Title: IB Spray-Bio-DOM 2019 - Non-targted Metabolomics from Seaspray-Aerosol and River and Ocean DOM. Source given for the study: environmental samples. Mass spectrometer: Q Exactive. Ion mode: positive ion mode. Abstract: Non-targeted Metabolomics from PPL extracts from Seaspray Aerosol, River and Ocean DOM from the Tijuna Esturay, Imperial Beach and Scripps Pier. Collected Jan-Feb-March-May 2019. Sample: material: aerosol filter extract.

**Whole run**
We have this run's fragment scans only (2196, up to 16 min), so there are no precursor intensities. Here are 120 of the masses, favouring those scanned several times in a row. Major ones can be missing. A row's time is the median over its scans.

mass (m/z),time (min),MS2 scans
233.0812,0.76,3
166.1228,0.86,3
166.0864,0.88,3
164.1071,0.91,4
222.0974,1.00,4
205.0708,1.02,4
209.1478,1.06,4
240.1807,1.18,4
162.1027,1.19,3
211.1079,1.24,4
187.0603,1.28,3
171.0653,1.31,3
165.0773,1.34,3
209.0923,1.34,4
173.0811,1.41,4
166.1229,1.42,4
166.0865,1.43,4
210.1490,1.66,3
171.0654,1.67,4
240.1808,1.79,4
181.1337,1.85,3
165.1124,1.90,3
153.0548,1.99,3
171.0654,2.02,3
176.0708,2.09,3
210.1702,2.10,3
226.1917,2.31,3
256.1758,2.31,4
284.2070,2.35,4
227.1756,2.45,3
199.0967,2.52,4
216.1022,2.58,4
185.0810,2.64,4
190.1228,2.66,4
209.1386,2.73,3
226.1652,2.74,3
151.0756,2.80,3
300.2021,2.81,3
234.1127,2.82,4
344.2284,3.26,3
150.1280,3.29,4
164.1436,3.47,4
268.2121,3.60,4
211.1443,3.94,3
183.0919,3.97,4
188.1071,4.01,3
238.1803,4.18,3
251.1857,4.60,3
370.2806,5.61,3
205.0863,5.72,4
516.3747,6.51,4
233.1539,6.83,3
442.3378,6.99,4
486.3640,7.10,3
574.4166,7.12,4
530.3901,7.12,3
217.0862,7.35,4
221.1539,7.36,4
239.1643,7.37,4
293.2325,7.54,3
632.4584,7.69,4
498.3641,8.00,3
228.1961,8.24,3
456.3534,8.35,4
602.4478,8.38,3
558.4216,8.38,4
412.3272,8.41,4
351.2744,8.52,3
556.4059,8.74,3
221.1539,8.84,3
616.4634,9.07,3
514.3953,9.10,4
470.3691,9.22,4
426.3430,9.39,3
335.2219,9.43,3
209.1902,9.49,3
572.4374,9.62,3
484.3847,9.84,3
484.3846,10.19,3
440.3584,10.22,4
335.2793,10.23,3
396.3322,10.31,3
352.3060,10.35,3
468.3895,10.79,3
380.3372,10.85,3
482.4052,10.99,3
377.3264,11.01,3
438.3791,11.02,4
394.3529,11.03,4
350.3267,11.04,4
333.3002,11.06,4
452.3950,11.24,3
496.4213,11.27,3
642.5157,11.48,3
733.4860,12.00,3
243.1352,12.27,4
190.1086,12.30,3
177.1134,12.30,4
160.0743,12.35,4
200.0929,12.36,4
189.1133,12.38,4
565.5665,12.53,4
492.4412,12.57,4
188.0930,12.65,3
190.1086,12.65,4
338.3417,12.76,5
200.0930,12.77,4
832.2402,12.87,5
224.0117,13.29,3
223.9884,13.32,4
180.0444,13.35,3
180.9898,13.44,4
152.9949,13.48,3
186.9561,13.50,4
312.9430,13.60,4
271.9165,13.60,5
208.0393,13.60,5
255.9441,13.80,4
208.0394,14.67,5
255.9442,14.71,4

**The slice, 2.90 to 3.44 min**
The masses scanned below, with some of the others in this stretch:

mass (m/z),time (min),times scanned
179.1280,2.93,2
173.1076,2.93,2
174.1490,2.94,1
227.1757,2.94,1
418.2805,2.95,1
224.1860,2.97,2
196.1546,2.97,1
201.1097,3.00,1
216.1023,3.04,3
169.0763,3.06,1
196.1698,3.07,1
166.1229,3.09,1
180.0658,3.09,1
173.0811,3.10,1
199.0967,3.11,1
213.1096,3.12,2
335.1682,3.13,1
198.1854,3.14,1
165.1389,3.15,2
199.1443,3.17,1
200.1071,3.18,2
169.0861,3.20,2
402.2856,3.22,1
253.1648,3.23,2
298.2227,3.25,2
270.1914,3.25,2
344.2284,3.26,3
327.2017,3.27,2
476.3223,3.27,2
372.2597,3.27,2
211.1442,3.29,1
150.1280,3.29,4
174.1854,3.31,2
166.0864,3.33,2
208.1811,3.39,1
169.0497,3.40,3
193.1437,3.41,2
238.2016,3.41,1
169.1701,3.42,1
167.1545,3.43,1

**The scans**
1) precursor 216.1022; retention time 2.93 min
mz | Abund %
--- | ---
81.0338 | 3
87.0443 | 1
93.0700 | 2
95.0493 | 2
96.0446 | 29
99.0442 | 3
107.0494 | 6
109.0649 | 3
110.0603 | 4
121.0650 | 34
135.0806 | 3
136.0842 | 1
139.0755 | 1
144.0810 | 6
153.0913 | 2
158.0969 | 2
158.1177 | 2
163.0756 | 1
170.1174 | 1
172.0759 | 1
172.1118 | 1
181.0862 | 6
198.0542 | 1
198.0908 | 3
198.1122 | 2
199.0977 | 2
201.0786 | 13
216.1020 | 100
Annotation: Composition C13H14NO2+; not identified further. Estimated probability 0.97.
Peak formulas, by exact mass:
81.0338: C5H5O+ (C8H9NO lost)
87.0443: C4H7O2+ (C9H7N lost)
93.0700: C7H9+ (C6H5NO2 lost)
95.0493: C6H7O+ (C7H7NO lost)
96.0446: C5H6NO+ (C8H8O lost)
99.0442: C5H7O2+ (C8H7N lost)
107.0494: C7H7O+ (C6H7NO lost)
109.0649: C7H9O+ (C6H5NO lost)
110.0603: C6H8NO+ (C7H6O lost)
121.0650: C8H9O+ (C5H5NO lost)
135.0806: C9H11O+ (C4H3NO lost)
139.0755: C8H11O2+ (C5H3N lost)
144.0810: C10H10N+ (C3H4O2 lost)
158.0969: C11H12N+ (C2H2O2 lost)
163.0756: C10H11O2+ (C3H3N lost)
172.0759: C11H10NO+ (C2H4O lost)
198.0908: C13H12NO+ (H2O lost)
201.0786: C12H11NO2+•
216.1020: C13H14NO2+ precursor

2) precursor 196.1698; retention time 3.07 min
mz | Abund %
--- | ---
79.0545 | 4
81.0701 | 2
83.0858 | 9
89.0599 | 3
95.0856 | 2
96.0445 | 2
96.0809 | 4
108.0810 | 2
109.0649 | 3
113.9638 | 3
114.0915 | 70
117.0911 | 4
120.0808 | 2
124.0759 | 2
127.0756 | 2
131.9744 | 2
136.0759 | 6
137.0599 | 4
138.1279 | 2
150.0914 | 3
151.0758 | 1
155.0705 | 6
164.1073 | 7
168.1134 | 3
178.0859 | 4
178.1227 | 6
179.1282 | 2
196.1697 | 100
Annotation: Composition C12H22NO+; not identified further. Estimated probability 0.99.
Peak formulas, by exact mass:
79.0545: C6H7+ (C6H15NO lost)
83.0858: C6H11+ (C6H11NO lost)
96.0809: C6H10N+ (C6H12O lost)
109.0649: C7H9O+ (C5H13N lost)
114.0915: C6H12NO+ (C6H10 lost)
196.1697: C12H22NO+ precursor
Chance of each structure for C12H23NO2 [M+H-H2O]+:
6-(cyclohexylamino)hexanoic acid, O=C(O)CCCCCNC1CCCCC1, p=0.18
something else, p=0.82

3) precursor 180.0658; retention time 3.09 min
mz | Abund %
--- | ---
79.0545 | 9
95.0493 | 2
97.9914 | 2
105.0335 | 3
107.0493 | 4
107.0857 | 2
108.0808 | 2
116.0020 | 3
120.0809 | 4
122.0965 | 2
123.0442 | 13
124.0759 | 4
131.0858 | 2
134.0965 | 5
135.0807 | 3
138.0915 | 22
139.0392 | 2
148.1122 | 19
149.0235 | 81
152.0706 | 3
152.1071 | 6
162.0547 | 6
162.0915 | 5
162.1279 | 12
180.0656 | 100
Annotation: Composition C9H10NO3+; not identified further. Estimated probability 1.00. Class: Benzene and substituted derivatives.
Peak formulas, by exact mass:
79.0545: C6H7+ (C3H3NO3 lost)
107.0493: C7H7O+ (C2H3NO2 lost)
123.0442: C7H7O2+ (C2H3NO lost)
124.0759: C7H10NO+ (C2O2 lost)
149.0235: C8H5O3+ (CH5N lost)
162.0547: C9H8NO2+ (H2O lost)
180.0656: C9H10NO3+ precursor

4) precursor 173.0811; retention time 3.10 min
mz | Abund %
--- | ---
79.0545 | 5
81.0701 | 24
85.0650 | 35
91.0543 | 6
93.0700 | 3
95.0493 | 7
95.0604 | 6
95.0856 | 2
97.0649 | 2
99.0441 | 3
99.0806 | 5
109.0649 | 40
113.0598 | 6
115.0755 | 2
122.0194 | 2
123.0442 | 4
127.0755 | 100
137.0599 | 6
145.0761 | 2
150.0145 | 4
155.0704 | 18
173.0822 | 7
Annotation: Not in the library, but it fragments like 3-Methylglutaric acid (CC(CC(=O)O)CC(=O)O) offset by +26.0157 = +C2H2. (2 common, 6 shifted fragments) Formula C8H12O4, [M+H]+. The link is tentative.
Peak formulas, by exact mass:
81.0701: C6H9+ (C2H4O4 lost)
85.0650: C5H9O+ (C3H4O3 lost)
91.0543: C7H7+
95.0493: C6H7O+ (C2H6O3 lost)
109.0649: C7H9O+ (CH2O2 + H2O lost)
115.0755: C6H11O2+ (C2H2O2 lost)
127.0755: C7H11O2+ (CH2O2 lost)
155.0704: C8H11O3+ (H2O lost)
173.0822: C8H13O4+ precursor

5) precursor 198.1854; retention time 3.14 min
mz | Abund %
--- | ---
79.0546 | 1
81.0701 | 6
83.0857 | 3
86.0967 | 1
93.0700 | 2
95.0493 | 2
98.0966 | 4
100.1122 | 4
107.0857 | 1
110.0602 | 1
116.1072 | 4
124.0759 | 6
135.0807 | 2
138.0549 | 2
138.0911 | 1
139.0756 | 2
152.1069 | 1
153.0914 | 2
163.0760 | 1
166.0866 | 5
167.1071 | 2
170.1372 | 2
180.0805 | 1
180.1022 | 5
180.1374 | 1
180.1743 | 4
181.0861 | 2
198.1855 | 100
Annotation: Tentative composition C12H24NO+.

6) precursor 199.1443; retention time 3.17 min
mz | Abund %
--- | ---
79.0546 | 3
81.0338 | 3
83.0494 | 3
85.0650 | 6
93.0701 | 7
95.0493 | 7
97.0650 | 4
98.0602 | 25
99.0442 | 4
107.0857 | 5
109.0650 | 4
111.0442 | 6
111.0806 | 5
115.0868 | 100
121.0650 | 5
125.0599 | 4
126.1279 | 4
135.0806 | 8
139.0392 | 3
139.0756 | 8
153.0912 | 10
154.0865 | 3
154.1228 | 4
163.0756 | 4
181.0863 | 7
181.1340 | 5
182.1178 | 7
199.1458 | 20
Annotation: Composition C10H19N2O2+; not identified further. Estimated probability 0.99.
Peak formulas, by exact mass:
85.0650: C5H9O+ (C5H10N2O lost)
93.0701: C7H9+ (C3H10N2O2 lost)
95.0493: C6H7O+ (C4H12N2O lost)
97.0650: C6H9O+ (C4H10N2O lost)
98.0602: C5H8NO+ (C5H11NO lost)
99.0442: C5H7O2+ (C5H12N2 lost)
107.0857: C8H11+ (C2H8N2O2 lost)
109.0650: C7H9O+ (C3H10N2O lost)
111.0442: C6H7O2+ (C4H12N2 lost)
111.0806: C7H11O+ (C3H8N2O lost)
115.0868: C5H11N2O+ (C5H8O lost)
121.0650: C8H9O+
125.0599: C7H9O2+ (C3H10N2 lost)
126.1279: C8H16N+ (C2H3NO2 lost)
135.0806: C9H11O+
139.0756: C8H11O2+ (C2H8N2 lost)
153.0912: C9H13O2+ (CH6N2 lost)
154.1228: C9H16NO+ (CH3NO lost)
181.1340: C10H17N2O+ (H2O lost)
182.1178: C10H16NO2+ (NH3 lost)
199.1458: C10H19N2O2+ precursor

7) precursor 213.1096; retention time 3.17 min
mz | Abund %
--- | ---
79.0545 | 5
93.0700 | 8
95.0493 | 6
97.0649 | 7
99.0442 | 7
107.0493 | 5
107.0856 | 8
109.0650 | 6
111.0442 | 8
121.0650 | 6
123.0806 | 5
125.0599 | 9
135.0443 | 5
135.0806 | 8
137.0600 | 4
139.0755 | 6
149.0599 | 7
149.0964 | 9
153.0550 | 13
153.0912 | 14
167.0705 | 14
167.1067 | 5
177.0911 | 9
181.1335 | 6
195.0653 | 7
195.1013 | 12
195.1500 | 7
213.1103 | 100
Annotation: Composition C9H18NaO4+; not identified further. Another ion of the same compound would help confirm this. Estimated probability 0.90.
Peak formulas, by exact mass:
79.0545: C6H7+
93.0700: C7H9+
95.0493: C6H7O+
97.0649: C6H9O+
99.0442: C5H7O2+
107.0493: C7H7O+
107.0856: C8H11+
109.0650: C7H9O+
111.0442: C6H7O2+
121.0650: C8H9O+
123.0806: C8H11O+
125.0599: C7H9O2+
135.0806: C9H11O+
139.0755: C8H11O2+
153.0912: C9H13O2+
213.1103: C9H18NaO4+ precursor

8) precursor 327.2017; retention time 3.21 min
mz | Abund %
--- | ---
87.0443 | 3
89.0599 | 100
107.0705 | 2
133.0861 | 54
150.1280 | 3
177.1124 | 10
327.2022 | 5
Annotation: Composition C14H31O8+; not identified further. Estimated probability 1.00. Class: Organooxygen compounds.
Peak formulas, by exact mass:
89.0599: C4H9O2+
133.0861: C6H13O3+ (C8H18O5 lost)
177.1124: C8H17O4+ (C6H14O4 lost)
327.2022: C14H31O8+ precursor

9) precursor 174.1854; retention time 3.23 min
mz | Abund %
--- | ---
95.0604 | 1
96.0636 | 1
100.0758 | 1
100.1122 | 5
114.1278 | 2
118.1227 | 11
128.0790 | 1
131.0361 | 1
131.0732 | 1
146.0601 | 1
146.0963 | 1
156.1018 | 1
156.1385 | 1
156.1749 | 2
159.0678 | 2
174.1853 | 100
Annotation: Ion C10H24NO+, likely [M+H]+ of C10H23NO; structure open. A better scan would help confirm this. Estimated probability 0.89.
Peak formulas, by exact mass:
100.1122: C6H14N+ (C4H10O lost)
114.1278: C7H16N+ (C3H8O lost)
118.1227: C6H16NO+ (C4H8 lost)
156.1749: C10H22N+ (H2O lost)
174.1853: C10H24NO+ precursor
Chance of each structure for C10H23NO [M+H]+:
2-(dibutylamino)ethanol, CCCCN(CCO)CCCC, p=0.12
6-(butylamino)hexan-1-ol, CCCCNCCCCCCO, p=0.05
something else, p=0.83

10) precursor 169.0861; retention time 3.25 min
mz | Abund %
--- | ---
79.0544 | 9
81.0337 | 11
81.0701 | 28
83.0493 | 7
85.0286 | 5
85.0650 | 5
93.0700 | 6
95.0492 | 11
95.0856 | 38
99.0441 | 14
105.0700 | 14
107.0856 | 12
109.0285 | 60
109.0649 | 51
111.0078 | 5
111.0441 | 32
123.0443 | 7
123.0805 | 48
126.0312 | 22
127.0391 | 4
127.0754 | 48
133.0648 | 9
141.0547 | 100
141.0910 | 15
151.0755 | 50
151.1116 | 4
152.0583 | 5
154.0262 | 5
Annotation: Composition C9H13O3+; not identified further. Estimated probability 1.00.
Peak formulas, by exact mass:
79.0544: C6H7+ (C3H6O3 lost)
81.0337: C5H5O+ (C4H8O2 lost)
81.0701: C6H9+ (C3H4O3 lost)
83.0493: C5H7O+ (C4H6O2 lost)
85.0286: C4H5O2+ (C5H8O lost)
85.0650: C5H9O+ (C4H4O2 lost)
93.0700: C7H9+ (C2H4O3 lost)
95.0492: C6H7O+ (C3H6O2 lost)
95.0856: C7H11+ (C2H2O3 lost)
99.0441: C5H7O2+ (C4H6O lost)
105.0700: C8H9+ (CH2O2 + H2O lost)
107.0856: C8H11+ (CH2O3 lost)
109.0285: C6H5O2+ (C3H8O lost)
109.0649: C7H9O+ (C2H4O2 lost)
111.0078: C5H3O3+ (C4H10 lost)
111.0441: C6H7O2+ (C3H6O lost)
123.0443: C7H7O2+ (C2H6O lost)
123.0805: C8H11O+ (CH2O2 lost)
126.0312: C6H6O3+•
127.0391: C6H7O3+ (C3H6 lost)
127.0754: C7H11O2+ (C2H2O lost)
133.0648: C9H9O+ (2 H2O lost)
141.0547: C7H9O3+ (C2H4 lost)
141.0910: C8H13O2+ (CO lost)
151.0755: C9H11O2+ (H2O lost)

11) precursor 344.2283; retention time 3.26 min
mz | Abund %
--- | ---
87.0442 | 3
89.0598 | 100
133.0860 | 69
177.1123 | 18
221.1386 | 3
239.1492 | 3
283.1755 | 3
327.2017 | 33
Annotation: [M+NH4]+ of C14H30O8; best candidate, uncertain: heptaethylene glycol, OCCOCCOCCOCCOCCOCCOCCO. Estimated probability 0.56.
Peak formulas, by exact mass:
89.0598: C4H9O2+
133.0860: C6H13O3+
177.1123: C8H17O4+
327.2017: C14H31O8+ (NH3 lost)
Chance of each structure for C14H30O8 [M+NH4]+:
heptaethylene glycol, OCCOCCOCCOCCOCCOCCOCCO, p=0.56
something else, p=0.44

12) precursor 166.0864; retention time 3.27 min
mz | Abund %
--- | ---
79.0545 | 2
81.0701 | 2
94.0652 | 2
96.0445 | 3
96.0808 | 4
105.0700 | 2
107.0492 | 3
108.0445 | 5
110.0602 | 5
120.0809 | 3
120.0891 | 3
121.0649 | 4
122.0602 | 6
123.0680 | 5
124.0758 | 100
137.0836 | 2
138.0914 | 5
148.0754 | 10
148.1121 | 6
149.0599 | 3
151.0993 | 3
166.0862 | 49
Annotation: Composition C9H12NO2+; not identified further. Estimated probability 0.99.
Peak formulas, by exact mass:
108.0445: C6H6NO+ (C3H6O lost)
110.0602: C6H8NO+ (C3H4O lost)
122.0602: C7H8NO+ (C2H4O lost)
124.0758: C7H10NO+ (C2H2O lost)
138.0914: C8H12NO+ (CO lost)
148.0754: C9H10NO+ (H2O lost)
166.0862: C9H12NO2+ precursor

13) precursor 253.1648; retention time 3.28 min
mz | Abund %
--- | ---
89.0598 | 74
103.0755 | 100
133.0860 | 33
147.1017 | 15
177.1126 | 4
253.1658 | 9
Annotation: Composition C11H25O6+; not identified further. Estimated probability 1.00. Class: Organooxygen compounds.
Peak formulas, by exact mass:
89.0598: C4H9O2+ (C7H16O4 lost)
103.0755: C5H11O2+ (C6H14O4 lost)
133.0860: C6H13O3+ (C5H12O3 lost)
147.1017: C7H15O3+ (C4H10O3 lost)
253.1658: C11H25O6+ precursor

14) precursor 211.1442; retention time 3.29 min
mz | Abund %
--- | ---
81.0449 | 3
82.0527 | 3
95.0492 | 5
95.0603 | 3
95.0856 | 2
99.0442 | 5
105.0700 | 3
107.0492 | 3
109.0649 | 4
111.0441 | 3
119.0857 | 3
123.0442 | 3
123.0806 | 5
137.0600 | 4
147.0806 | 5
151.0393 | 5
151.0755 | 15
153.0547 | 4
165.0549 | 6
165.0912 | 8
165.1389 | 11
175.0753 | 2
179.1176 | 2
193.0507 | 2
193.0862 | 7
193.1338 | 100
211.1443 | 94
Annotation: Tentative composition C11H19N2O2+. Another ion of the same compound would help confirm this. Estimated probability 0.52.
Peak formulas, by exact mass:
95.0492: C6H7O+ (C5H12N2O lost)
99.0442: C5H7O2+ (C6H12N2 lost)
109.0649: C7H9O+ (C4H10N2O lost)
123.0806: C8H11O+ (C3H8N2O lost)
147.0806: C10H11O+
151.0755: C9H11O2+ (C2H8N2 lost)
165.0912: C10H13O2+ (CH6N2 lost)
165.1389: C10H17N2+ (CH2O2 lost)
193.1338: C11H17N2O+ (H2O lost)
211.1443: C11H19N2O2+ precursor

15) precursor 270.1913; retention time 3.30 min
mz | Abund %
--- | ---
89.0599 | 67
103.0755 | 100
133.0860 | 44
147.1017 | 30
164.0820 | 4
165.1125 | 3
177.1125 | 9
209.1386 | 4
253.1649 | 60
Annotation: [M+NH4]+ of C11H24O6: 2,5,8,11,14-Pentaoxahexadecan-16-ol, COCCOCCOCCOCCOCCO. Estimated probability 0.95. Class: Organooxygen compounds.
Peak formulas, by exact mass:
89.0599: C4H9O2+
103.0755: C5H11O2+ from *CCOCCOC
133.0860: C6H13O3+
147.1017: C7H15O3+ from *CCOCCOCCOC
177.1125: C8H17O4+
253.1649: C11H25O6+ (NH3 lost)
Chance of each structure for C11H24O6 [M+NH4]+:
2,5,8,11,14-Pentaoxahexadecan-16-ol, COCCOCCOCCOCCOCCO, p=0.95
something else, p=0.05

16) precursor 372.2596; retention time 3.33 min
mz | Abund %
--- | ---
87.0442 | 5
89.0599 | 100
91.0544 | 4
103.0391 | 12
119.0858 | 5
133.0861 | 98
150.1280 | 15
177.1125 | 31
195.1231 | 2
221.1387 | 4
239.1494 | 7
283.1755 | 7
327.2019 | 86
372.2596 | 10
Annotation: Ion C16H38NO8+, likely [M+NH4]+ of C16H34O8; structure open. Estimated probability 0.94. Class: Organooxygen compounds.
Peak formulas, by exact mass:
87.0442: C4H7O2+
89.0599: C4H9O2+
91.0544: C7H7+
103.0391: C4H7O3+
119.0858: C9H11+
133.0861: C6H13O3+
150.1280: C10H16N+
177.1125: C8H17O4+
239.1494: C10H23O6+ (C6H15NO2 lost)
283.1755: C12H27O7+ (C4H11NO lost)
327.2019: C14H31O8+ (C2H7N lost)
372.2596: C16H38NO8+ precursor
Chance of each structure for C16H34O8 [M+NH4]+:
CCOCCOCCOCCOCCOCCOCCOCCO, p=0.20
something else, p=0.80

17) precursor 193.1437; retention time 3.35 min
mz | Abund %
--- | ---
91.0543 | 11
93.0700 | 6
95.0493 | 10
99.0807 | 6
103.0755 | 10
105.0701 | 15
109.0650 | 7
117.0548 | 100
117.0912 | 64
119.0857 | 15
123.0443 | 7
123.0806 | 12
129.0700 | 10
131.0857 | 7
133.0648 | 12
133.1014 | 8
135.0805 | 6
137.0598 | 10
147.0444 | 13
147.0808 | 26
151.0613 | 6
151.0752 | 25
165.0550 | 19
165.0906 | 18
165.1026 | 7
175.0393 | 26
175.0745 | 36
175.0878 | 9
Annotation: Ion C9H21O4+, likely [M+H]+ of C9H20O4; structure open.

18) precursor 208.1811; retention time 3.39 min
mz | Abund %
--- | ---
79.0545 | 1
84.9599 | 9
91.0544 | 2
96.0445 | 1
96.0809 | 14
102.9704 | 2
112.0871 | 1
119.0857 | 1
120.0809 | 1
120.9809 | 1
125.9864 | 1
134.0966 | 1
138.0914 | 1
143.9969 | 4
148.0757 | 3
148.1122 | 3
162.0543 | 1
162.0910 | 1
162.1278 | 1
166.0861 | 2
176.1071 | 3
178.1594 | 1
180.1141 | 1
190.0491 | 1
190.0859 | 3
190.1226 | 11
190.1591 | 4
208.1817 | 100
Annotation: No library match. Formula: undetermined. By mass alone: 162.1278 C11H16N+, 148.1122 C10H14N+, 134.0966 C9H12N+, 120.0809 C8H10N+, 119.0857 C9H11+, 112.0871 C5H10N3+, 96.0809 C6H10N+, 91.0544 C7H7+, 79.0545 C6H7+. Commonly read as 91.0544 (benzyl or tropylium), though other structures fit.

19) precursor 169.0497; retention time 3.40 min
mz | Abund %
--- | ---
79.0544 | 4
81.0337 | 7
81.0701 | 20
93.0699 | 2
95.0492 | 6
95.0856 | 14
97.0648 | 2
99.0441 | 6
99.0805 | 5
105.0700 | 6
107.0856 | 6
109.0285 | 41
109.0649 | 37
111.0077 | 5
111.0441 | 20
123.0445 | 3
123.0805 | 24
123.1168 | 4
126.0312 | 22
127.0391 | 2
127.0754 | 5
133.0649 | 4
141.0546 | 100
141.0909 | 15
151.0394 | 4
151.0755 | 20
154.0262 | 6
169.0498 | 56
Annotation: Ion C8H9O4+, likely [M+H]+ of C8H8O4; structure open. Estimated probability 0.97.
Peak formulas, by exact mass:
79.0544: C6H7+ (C2H2O4 lost)
81.0337: C5H5O+ (C3H4O3 lost)
81.0701: C6H9+ (C2O4 lost)
95.0492: C6H7O+ (C2H2O3 lost)
99.0441: C5H7O2+ (C3H2O2 lost)
109.0285: C6H5O2+ (C2H4O2 lost)
111.0077: C5H3O3+ (C3H6O lost)
111.0441: C6H7O2+ (C2H2O2 lost)
126.0312: C6H6O3+•
141.0546: C7H9O3+ (CO lost)
151.0394: C8H7O3+ (H2O lost)
169.0498: C8H9O4+ precursor
Chance of each structure for C8H8O4 [M+H]+:
2,6-Dimethoxyquinone, COC1=CC(=O)C=C(OC)C1=O, p=0.18
2,5-Dimethoxy-1,4-benzoquinone, COC1=CC(=O)C(OC)=CC1=O, p=0.14
4,5-dimethoxycyclohexa-3,5-diene-1,2-dione, COC1=CC(=O)C(=O)C=C1OC, p=0.05
3,5-dimethoxycyclohexa-3,5-diene-1,2-dione, COC1=CC(=O)C(=O)C(OC)=C1, p=0.04
something else, p=0.59

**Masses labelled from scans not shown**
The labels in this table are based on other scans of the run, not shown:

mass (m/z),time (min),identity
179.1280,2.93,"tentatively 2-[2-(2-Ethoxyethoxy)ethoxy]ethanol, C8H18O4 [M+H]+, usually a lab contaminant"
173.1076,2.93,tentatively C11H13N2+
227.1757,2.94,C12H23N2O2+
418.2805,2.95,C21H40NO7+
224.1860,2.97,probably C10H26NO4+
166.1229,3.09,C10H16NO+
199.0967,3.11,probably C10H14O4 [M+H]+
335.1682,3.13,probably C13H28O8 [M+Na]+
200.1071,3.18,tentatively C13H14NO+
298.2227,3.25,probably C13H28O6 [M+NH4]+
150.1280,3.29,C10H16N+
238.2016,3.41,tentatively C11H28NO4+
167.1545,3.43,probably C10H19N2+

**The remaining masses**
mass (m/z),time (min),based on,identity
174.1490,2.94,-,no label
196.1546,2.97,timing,"probably [M+NH4]+ of the molecule that gives 179.1280 (tentatively 2-[2-(2-Ethoxyethoxy)ethoxy]ethanol), usually a lab contaminant"
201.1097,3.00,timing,"probably [M+Na]+ of the molecule that gives 179.1280 (tentatively 2-[2-(2-Ethoxyethoxy)ethoxy]ethanol), usually a lab contaminant"
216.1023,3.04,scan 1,C13H14NO2+
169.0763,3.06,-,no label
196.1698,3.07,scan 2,C12H22NO+
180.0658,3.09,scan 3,C9H10NO3+
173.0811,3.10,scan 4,probably C8H12O4 [M+H]+
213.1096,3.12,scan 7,probably C9H18NaO4+
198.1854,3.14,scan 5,tentatively C12H24NO+
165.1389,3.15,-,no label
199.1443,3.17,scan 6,C10H19N2O2+
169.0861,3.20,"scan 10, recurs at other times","C9H13O3+ (perhaps background, or a peak's tail)"
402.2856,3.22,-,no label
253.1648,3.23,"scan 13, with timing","probably [M+H]+ of the molecule that gives 270.1914 (2,5,8,11,14-Pentaoxahexadecan-16-ol), usually a lab contaminant"
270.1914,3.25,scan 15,"2,5,8,11,14-Pentaoxahexadecan-16-ol, C11H24O6 [M+NH4]+, usually a lab contaminant"
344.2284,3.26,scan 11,"tentatively heptaethylene glycol, C14H30O8 [M+NH4]+, usually a lab contaminant"
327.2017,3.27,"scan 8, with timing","probably [M+H]+ of the molecule that gives 344.2284 (tentatively heptaethylene glycol), usually a lab contaminant"
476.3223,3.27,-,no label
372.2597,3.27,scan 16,"probably C16H34O8 [M+NH4]+, in a PEG-type series, so probably a contaminant"
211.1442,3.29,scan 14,tentatively C11H19N2O2+
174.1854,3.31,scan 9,probably C10H23NO [M+H]+
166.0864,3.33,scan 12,C9H12NO2+
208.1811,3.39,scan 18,no label
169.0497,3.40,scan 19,probably C8H8O4 [M+H]+
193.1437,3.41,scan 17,probably C9H20O4 [M+H]+
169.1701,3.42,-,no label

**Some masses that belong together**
- At 2.93 min, 3 masses probably come from one molecule, tentatively 2-[2-(2-Ethoxyethoxy)ethoxy]ethanol (C8H18O4), usually a lab contaminant: 179.1280 [M+H]+, 201.1097 [M+Na]+ and 196.1546 [M+NH4]+.
- At 3.25 min, 2 masses probably come from one molecule, 2,5,8,11,14-Pentaoxahexadecan-16-ol (C11H24O6), usually a lab contaminant: 270.1914 [M+NH4]+ and 253.1648 [M+H]+.
- At 3.26 min, 2 masses probably come from one molecule, tentatively heptaethylene glycol (C14H30O8), usually a lab contaminant: 344.2284 [M+NH4]+ and 327.2017 [M+H]+.